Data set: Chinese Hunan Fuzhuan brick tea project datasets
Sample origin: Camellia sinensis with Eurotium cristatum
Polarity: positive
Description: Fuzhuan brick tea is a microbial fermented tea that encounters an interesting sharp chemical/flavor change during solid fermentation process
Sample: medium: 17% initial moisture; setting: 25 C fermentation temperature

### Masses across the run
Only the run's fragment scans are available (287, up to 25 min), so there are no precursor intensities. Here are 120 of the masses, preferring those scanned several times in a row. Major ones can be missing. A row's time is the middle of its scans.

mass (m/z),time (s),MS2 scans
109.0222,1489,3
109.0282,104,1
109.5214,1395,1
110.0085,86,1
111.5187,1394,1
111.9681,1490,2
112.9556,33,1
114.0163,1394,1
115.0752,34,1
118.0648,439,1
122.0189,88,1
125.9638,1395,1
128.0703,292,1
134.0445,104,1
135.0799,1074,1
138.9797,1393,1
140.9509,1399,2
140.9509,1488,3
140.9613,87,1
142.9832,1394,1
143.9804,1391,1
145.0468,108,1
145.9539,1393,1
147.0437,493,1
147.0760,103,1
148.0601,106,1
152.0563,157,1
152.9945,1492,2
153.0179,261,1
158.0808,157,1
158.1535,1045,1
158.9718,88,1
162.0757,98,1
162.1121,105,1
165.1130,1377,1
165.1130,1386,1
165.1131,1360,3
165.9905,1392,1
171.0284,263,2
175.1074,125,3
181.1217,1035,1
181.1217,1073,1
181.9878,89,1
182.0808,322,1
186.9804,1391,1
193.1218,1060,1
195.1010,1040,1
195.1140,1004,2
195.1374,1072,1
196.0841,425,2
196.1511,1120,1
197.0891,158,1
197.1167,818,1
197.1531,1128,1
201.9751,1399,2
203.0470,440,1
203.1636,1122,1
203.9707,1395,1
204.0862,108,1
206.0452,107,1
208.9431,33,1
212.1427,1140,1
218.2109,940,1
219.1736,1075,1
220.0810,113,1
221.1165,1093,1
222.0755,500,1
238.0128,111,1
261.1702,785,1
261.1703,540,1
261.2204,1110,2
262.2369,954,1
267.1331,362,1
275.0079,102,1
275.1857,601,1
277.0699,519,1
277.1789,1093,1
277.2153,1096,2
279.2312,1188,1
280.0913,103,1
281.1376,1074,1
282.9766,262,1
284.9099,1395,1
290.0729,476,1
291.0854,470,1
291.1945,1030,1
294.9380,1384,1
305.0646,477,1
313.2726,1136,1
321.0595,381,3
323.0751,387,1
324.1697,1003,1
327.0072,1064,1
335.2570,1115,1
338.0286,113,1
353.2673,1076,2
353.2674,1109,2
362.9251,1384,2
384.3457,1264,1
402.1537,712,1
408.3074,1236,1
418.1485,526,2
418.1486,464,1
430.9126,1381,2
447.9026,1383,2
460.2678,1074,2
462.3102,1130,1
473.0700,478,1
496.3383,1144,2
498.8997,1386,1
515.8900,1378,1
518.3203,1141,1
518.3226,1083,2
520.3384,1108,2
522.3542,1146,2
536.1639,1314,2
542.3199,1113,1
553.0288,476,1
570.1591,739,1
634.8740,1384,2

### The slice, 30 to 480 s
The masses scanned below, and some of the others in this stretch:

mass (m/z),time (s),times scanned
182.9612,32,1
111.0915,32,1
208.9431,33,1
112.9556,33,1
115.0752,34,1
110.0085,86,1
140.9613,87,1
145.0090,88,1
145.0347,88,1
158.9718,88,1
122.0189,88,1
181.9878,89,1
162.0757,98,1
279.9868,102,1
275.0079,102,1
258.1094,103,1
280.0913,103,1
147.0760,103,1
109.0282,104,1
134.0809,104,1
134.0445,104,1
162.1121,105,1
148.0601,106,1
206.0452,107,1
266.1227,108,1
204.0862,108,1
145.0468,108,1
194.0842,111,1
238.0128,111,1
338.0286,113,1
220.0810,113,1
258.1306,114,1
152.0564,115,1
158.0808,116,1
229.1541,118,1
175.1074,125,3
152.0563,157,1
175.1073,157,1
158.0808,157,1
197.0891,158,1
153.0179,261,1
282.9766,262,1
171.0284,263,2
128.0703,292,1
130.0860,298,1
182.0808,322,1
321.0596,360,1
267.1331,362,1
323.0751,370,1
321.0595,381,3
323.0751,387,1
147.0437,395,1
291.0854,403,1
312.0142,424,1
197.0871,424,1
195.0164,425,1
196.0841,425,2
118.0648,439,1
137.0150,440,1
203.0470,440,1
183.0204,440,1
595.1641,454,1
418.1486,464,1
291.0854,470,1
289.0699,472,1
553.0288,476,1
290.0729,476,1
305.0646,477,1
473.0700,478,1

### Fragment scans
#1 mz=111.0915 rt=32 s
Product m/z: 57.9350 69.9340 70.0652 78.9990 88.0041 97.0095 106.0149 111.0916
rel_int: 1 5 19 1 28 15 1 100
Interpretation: Ion formula C6H11N2+; adduct and structure open. Possibly formed in the source.

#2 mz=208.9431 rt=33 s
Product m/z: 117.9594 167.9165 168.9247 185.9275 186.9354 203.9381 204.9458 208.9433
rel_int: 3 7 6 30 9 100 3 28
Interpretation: Likely inorganic or metal-containing ion. Estimated probability 0.80.

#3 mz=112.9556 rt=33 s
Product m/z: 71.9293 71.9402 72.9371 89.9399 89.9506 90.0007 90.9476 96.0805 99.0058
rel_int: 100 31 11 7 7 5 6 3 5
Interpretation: Likely inorganic or metal-containing ion. Estimated probability 0.80.

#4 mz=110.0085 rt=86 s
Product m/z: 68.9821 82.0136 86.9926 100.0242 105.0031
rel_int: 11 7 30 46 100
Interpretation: Reads as magnesium adduct ion (MgC3H4NO2+). Estimated probability 0.97.

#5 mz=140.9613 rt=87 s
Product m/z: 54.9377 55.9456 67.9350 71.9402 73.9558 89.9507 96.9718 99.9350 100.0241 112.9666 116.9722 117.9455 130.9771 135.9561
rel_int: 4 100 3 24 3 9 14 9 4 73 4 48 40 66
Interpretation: Likely inorganic or metal-containing ion. Estimated probability 0.80.

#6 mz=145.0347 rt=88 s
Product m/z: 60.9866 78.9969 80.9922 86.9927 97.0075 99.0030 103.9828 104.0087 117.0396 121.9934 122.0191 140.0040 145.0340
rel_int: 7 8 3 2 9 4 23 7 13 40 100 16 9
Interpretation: Reads as magnesium adduct ion (MgC5H8NONa+). Estimated probability 0.55.

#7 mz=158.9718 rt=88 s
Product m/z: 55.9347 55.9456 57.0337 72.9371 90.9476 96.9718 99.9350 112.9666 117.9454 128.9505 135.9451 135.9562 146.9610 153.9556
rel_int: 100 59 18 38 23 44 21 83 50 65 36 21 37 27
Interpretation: Likely inorganic or metal-containing ion. Estimated probability 0.80.

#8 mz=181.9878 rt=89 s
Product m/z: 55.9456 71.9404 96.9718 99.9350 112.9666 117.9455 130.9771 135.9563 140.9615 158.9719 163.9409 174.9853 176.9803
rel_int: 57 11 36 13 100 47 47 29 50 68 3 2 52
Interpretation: Likely inorganic or metal-containing ion. Estimated probability 0.80.

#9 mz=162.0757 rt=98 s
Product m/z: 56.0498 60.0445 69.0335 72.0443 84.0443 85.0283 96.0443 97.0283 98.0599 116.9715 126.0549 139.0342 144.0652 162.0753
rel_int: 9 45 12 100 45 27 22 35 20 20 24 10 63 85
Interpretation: [M+H-H2O]+ of C6H13NO5; a weak lead is 2-amino-3,4,5,6-tetrahydroxyhexanal, NC(C=O)C(O)C(O)C(O)CO or something close to it. Estimated probability 0.58. Class: Organooxygen compounds.
Peaks:
162.0753 C6H12NO4+ precursor
144.0652 C6H10NO3+
126.0549 C6H8NO2+
98.0599 C5H8NO+
97.0283 C5H5O2+
96.0443 C5H6NO+
85.0283 C4H5O2+
84.0443 C4H6NO+
72.0443 C3H6NO+
69.0335 C4H5O+
60.0445 C2H6NO+
56.0498 C3H6N+

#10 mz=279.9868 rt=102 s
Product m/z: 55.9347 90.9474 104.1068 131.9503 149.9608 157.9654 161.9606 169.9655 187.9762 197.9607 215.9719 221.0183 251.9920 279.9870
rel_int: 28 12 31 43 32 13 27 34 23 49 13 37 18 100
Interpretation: Likely inorganic or metal-containing ion. Estimated probability 0.65.

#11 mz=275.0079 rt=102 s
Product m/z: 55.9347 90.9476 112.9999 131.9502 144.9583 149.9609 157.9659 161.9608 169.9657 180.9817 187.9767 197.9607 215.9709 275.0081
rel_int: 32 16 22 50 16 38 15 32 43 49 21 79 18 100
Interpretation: Likely inorganic or metal-containing ion. Estimated probability 0.65.

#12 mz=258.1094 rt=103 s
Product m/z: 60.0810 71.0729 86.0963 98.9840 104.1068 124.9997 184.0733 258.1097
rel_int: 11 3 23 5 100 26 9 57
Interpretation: Glycero-3-phosphocholine, C8H20NO6P, [M+H]+, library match (level 2). SMILES C[N+](C)(C)CCOP(=O)([O-])OCC(O)CO.
Peaks:
258.1097 C8H21NO6P+ precursor
184.0733 C5H15NO4P+
124.9997 C2H6O4P+
104.1068 C5H14NO+
98.9840 H4O4P+
86.0963 C5H12N+
60.0810 C3H10N+

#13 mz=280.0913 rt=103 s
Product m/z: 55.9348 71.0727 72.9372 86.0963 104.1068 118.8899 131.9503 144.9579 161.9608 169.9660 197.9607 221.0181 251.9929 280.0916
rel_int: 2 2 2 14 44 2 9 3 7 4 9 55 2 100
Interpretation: Elutes with scan 12, and the two masses fit one molecule, C8H20NO6P, as [M+H]+ there and [M+Na]+ here. [M+Na]+ of C8H20NO6P, probably Glycero-3-phosphocholine, C[N+](C)(C)CCOP(=O)([O-])OCC(O)CO. Estimated probability 0.85. Class: Glycerophospholipids. This ion alone may not settle the call.
Peaks:
280.0916 C8H20NNaO6P+ precursor
221.0181 C5H11NaO6P+ from *CCOP(=O)([O-])OCC(O)CO
104.1068 C5H14NO+ choline
86.0963 C5H12N+

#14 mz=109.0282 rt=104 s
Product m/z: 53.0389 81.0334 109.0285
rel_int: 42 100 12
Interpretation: Ion formula C6H5O2+; adduct and structure open. Estimated probability 0.99.
Peaks:
109.0285 C6H5O2+ precursor
81.0334 C5H5O+
53.0389 C4H5+

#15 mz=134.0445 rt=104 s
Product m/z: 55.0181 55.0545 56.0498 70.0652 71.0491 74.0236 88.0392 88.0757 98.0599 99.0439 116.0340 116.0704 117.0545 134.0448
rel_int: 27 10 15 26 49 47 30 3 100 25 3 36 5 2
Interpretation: [M+H]+ of C4H7NO4: Aspartic acid, NC(CC(=O)O)C(=O)O.

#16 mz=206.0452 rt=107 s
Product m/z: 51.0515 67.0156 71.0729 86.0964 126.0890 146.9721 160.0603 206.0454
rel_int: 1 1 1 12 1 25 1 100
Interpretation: [M+Na]+ of C5H13NO4S, probably choline sulfate, C[N+](C)(C)CCOS(=O)(=O)[O-]. Estimated probability 0.80.
Candidates for C5H13NO4S [M+Na]+, with the chance of each:
choline sulfate, C[N+](C)(C)CCOS(=O)(=O)[O-] 80%
not listed 20%
Peaks:
206.0454 C5H13NNaO4S+ precursor
146.9721 C2H4NaO4S+
86.0964 C5H12N+

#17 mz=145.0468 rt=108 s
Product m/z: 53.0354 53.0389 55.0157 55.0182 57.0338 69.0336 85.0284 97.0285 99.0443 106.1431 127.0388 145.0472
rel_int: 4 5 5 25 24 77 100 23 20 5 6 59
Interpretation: [M+Na]+ of C4H10O4; best candidate, uncertain: Erythritol, OCC(O)C(O)CO. Estimated probability 0.67. Class: Organooxygen compounds.
Candidates for C4H10O4 [M+Na]+, with the chance of each:
Erythritol, OCC(O)C(O)CO 67%
not listed 33%
Peaks:
145.0472 C4H10NaO4+ precursor
85.0284 C4H5O2+
69.0336 C4H5O+
57.0338 C3H5O+
55.0182 C3H3O+
55.0157 CH4NaO+
53.0389 C4H5+

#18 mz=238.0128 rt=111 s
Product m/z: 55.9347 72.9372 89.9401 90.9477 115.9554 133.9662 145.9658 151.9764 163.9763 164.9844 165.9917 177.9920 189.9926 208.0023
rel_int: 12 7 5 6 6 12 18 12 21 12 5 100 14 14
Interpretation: Likely inorganic or metal-containing ion. Estimated probability 0.80.

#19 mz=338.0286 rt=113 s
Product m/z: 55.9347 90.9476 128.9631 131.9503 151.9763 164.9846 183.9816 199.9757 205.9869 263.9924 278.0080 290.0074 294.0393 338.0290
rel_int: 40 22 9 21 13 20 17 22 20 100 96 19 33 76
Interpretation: Likely inorganic or metal-containing ion. Estimated probability 0.65.

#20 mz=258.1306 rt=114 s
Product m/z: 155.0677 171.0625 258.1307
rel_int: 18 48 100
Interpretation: Likely formula C10H21NO5 ([M+Na]+, ion C10H21NNaO5+). Estimated probability 0.82.
Peaks:
258.1307 C10H21NNaO5+ precursor
171.0625 C6H12NaO4+
155.0677 C6H12NaO3+

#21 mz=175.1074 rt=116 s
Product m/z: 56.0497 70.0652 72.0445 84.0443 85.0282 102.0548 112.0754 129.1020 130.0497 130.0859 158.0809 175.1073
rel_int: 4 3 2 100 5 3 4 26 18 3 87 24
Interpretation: [M+H]+ of C7H14N2O3, probably Theanine, CCNC(=O)CCC(N)C(=O)O. Estimated probability 0.88. Class: Carboxylic acids and derivatives.
Candidates for C7H14N2O3 [M+H]+, with the chance of each:
Theanine, CCNC(=O)CCC(N)C(=O)O 88%
not listed 12%
Peaks:
175.1073 C7H15N2O3+ precursor
158.0809 C7H12NO3+
130.0497 C5H8NO3+
129.1020 C6H13N2O+
85.0282 C4H5O2+
84.0443 C4H6NO+
56.0497 C3H6N+

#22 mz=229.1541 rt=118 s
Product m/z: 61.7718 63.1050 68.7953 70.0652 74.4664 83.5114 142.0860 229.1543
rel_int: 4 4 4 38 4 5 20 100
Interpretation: Ion formula probably C11H21N2O3+. Estimated probability 0.78. Class: Carboxylic acids and derivatives.
Peaks:
229.1543 C11H21N2O3+ precursor
142.0860 C7H12NO2+
70.0652 C4H8N+

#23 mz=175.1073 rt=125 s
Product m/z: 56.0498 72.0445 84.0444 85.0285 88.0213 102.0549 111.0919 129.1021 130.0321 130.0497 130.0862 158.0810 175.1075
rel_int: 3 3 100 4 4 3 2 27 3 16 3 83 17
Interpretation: [M+H]+ of C7H14N2O3, probably Theanine, CCNC(=O)CCC(N)C(=O)O. Estimated probability 0.88. Class: Carboxylic acids and derivatives.
Candidates for C7H14N2O3 [M+H]+, with the chance of each:
Theanine, CCNC(=O)CCC(N)C(=O)O 88%
not listed 12%
Peaks:
175.1075 C7H15N2O3+ precursor
158.0810 C7H12NO3+
130.0497 C5H8NO3+
129.1021 C6H13N2O+
85.0285 C4H5O2+
84.0444 C4H6NO+

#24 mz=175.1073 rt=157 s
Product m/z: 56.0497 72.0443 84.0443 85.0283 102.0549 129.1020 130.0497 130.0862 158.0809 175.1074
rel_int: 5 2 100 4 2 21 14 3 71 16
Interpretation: Neutral formula C7H14N2O3 ([M+H]+); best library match Theanine, SMILES CCNC(=O)CCC(N)C(=O)O. The spectrum does not separate it from N-Alpha-Acetyl-Ornithine (CC(=O)NC(CCCN)C(=O)O).
Peaks:
175.1074 C7H15N2O3+ precursor
158.0809 C7H12NO3+
130.0862 C6H12NO2+
130.0497 C5H8NO3+
129.1020 C6H13N2O+
102.0549 C4H8NO2+
85.0283 C4H5O2+
84.0443 C4H6NO+
72.0443 C3H6NO+
56.0497 C3H6N+

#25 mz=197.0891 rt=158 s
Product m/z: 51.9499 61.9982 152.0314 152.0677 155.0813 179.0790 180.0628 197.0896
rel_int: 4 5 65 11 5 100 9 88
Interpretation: Comes out with scan 24, and the two masses fit one molecule, C7H14N2O3, as [M+H]+ there and [M+Na]+ here. [M+Na]+ of C7H14N2O3; best candidate, uncertain: Theanine, CCNC(=O)CCC(N)C(=O)O. Estimated probability 0.68.
Candidates for C7H14N2O3 [M+Na]+, with the chance of each:
Theanine, CCNC(=O)CCC(N)C(=O)O 68%
not listed 32%
Peaks:
197.0896 C7H14N2NaO3+ precursor
180.0628 C7H11NNaO3+
179.0790 C7H12N2NaO2+
155.0813 C7H11N2O2+
152.0677 C6H11NNaO2+
152.0314 C5H7NNaO3+

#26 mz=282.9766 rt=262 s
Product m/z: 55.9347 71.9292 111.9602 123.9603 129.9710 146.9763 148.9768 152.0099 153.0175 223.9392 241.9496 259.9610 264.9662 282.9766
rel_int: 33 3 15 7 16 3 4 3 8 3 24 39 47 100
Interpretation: Likely inorganic or metal-containing ion. Estimated probability 0.80.

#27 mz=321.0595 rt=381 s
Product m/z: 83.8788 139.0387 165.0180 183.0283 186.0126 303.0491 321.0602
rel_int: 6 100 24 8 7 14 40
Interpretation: [M+H]+ of C15H12O8; a weak lead is Dihydromyricetin, O=C1C(O)c2c(O)cc(O)cc2OC1c1cc(O)c(O)c(O)c1 or something close to it. Estimated probability 0.50. Class: Benzopyrans.
Candidates for C15H12O8 [M+H]+, with the chance of each:
Dihydromyricetin, O=C1C(O)c2c(O)cc(O)cc2OC1c1cc(O)c(O)c(O)c1 37%
fuzhuanin A, O=C(O)c1cc(C2Oc3cc(O)cc(O)c3CC2O)cc(=O)o1 15%
O=C1Cc2c(O)cc(O)cc2OC1(O)c1cc(O)c(O)c(O)c1 4%
not listed 44%
Peaks:
321.0602 C15H13O8+ precursor
303.0491 C15H11O7+
183.0283 C8H7O5+
165.0180 C8H5O4+
139.0387 C7H7O3+

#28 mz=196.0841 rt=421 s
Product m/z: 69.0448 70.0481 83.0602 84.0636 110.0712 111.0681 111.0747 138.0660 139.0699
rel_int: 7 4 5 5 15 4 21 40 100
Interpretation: Small ions: 138.0660 C6H8N3O+, 110.0712 C5H8N3+, 83.0602 C4H7N2+, 69.0448 C3H5N2+. No formula scored well. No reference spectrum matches.

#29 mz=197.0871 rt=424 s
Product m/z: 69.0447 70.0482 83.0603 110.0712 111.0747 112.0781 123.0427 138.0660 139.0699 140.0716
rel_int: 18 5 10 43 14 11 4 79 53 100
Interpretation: Small ions: 110.0712 C5H8N3+, 83.0603 C4H7N2+, 69.0447 C3H5N2+. No formula scored well. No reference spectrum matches.

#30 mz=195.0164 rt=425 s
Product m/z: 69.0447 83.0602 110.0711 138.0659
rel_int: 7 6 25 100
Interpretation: Small ions: 83.0602 C4H7N2+, 69.0447 C3H5N2+. No formula scored well. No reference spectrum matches.

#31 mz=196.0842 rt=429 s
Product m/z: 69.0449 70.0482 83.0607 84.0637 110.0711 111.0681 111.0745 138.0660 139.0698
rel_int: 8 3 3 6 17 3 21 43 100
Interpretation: Small ions: 138.0660 C6H8N3O+, 110.0711 C5H8N3+, 69.0449 C3H5N2+. No formula scored well. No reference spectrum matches.

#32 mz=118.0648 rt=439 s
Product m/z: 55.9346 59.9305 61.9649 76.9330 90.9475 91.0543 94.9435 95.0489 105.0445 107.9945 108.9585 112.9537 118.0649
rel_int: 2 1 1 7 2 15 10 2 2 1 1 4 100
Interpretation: Ion formula C8H8N+; adduct and structure open. A better scan would help confirm this.

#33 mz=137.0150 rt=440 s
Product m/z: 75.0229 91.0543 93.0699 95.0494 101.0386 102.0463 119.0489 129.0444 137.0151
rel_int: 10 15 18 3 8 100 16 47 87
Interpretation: Ion formula probably C8H6Cl+. Estimated probability 0.50.
Peaks:
137.0151 C8H6Cl+ precursor
102.0463 C8H6+•
101.0386 C8H5+

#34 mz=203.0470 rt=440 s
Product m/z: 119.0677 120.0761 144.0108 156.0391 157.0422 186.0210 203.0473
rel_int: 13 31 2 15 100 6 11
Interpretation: Reads as iron adduct ion (FeC6H15N2O2+). Estimated probability 0.87.

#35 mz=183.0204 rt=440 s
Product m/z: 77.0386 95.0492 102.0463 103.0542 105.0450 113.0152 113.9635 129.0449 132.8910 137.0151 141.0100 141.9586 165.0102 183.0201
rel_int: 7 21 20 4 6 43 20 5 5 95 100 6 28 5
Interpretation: Likely formula C9H7ClO2 ([M+H]+, ion C9H8ClO2+). Estimated probability 0.72.
Peaks:
183.0201 C9H8ClO2+ precursor
165.0102 C9H6ClO+
141.0100 C7H6ClO+
137.0151 C8H6Cl+
113.0152 C6H6Cl+
103.0542 C8H7+
102.0463 C8H6+•
95.0492 C6H7O+
77.0386 C6H5+

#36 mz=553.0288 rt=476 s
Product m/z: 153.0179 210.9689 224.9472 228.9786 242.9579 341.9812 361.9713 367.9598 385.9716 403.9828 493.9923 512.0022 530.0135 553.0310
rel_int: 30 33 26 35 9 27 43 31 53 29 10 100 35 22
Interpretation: Likely inorganic or metal-containing ion. Estimated probability 0.80.

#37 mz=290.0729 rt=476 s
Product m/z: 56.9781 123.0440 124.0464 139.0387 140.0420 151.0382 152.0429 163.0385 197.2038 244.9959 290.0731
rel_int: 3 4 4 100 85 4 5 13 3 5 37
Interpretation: Likely formula C15H12O6 ([M+H]+, ion C15H13O6+). What was isolated is the M+1 isotope of that ion. Estimated probability 0.93.

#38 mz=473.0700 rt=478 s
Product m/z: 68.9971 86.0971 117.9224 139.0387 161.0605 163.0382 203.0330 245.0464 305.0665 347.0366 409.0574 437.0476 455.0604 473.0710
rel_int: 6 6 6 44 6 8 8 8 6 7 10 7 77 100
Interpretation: Precursor loses H2O to 455.0604. Small ions: 139.0387 C7H7O3+. No formula scored well. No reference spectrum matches.

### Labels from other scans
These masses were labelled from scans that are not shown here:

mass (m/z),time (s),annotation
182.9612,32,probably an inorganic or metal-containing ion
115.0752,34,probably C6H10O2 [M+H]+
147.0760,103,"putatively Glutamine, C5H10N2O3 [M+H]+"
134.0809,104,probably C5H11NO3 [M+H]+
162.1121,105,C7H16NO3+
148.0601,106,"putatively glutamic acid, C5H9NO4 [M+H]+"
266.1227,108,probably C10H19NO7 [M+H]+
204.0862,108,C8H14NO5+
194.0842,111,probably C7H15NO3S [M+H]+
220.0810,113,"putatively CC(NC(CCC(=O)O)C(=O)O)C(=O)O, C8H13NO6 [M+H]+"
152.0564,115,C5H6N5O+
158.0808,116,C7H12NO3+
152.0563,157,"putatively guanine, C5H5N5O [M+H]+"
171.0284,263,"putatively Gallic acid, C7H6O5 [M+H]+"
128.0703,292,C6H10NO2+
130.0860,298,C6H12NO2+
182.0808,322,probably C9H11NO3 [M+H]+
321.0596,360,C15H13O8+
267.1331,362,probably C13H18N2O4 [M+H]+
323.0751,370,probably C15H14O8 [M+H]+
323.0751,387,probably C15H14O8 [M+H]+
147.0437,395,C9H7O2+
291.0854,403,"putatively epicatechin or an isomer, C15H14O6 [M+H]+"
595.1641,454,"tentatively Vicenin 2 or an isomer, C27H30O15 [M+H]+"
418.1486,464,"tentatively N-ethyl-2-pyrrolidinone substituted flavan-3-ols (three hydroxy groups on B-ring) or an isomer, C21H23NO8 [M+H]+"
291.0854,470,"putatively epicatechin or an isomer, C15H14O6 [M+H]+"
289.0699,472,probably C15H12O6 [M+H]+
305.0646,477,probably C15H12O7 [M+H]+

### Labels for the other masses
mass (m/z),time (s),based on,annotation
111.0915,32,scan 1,probably C6H11N2+
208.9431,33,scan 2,probably an inorganic or metal-containing ion
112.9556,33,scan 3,probably an inorganic or metal-containing ion
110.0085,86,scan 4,probably a magnesium adduct ion
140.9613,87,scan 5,probably an inorganic or metal-containing ion
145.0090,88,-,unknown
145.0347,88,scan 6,probably a magnesium adduct ion
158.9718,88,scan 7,probably an inorganic or metal-containing ion
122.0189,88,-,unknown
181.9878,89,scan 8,probably an inorganic or metal-containing ion
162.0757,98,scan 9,"tentatively 2-amino-3,4,5,6-tetrahydroxyhexanal or an isomer, C6H13NO5 [M+H-H2O]+"
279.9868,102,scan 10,probably an inorganic or metal-containing ion
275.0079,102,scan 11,probably an inorganic or metal-containing ion
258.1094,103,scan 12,"putatively Glycero-3-phosphocholine, C8H20NO6P [M+H]+"
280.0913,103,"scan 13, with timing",probably [M+Na]+ of the molecule that gives 258.1094 (putatively Glycero-3-phosphocholine)
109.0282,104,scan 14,C6H5O2+
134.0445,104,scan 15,"likely Aspartic acid, C4H7NO4 [M+H]+"
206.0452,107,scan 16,"likely choline sulfate, C5H13NO4S [M+Na]+"
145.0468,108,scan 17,"tentatively Erythritol, C4H10O4 [M+Na]+"
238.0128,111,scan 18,probably an inorganic or metal-containing ion
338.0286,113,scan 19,probably an inorganic or metal-containing ion
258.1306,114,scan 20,probably C10H21NO5 [M+Na]+
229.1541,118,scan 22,tentatively C11H21N2O3+
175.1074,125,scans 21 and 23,"likely Theanine, C7H14N2O3 [M+H]+"
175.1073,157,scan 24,"putatively Theanine or an isomer, C7H14N2O3 [M+H]+"
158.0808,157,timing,probably [M+H-NH3]+ of the molecule that gives 175.1073 (putatively Theanine or an isomer)
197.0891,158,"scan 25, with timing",probably [M+Na]+ of the molecule that gives 175.1073 (putatively Theanine or an isomer)
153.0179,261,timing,probably [M+H-H2O]+ of the molecule that gives 171.0284 (putatively Gallic acid)
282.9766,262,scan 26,probably an inorganic or metal-containing ion
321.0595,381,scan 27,"tentatively Dihydromyricetin or an isomer, C15H12O8 [M+H]+"
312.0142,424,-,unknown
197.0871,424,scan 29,unknown
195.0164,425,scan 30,unknown
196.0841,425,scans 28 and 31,unknown
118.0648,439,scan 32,probably C8H8N+
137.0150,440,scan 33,tentatively C8H6Cl+
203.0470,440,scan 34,probably an iron adduct ion
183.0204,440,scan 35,probably C9H7ClO2 [M+H]+
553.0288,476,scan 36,probably an inorganic or metal-containing ion
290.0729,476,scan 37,perhaps an isotope peak of C15H13O6+
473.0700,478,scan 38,unknown

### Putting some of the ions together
- At 103 s, 2 masses probably come from one molecule, putatively Glycero-3-phosphocholine (C8H20NO6P): 258.1094 [M+H]+ and 280.0913 [M+Na]+.
- At 157 s, 3 masses probably come from one molecule, putatively Theanine or an isomer (C7H14N2O3): 175.1073 [M+H]+, 197.0891 [M+Na]+ and 158.0808 [M+H-NH3]+.
- At 263 s, 2 masses probably come from one molecule, putatively Gallic acid (C7H6O5): 171.0284 [M+H]+ and 153.0179 [M+H-H2O]+.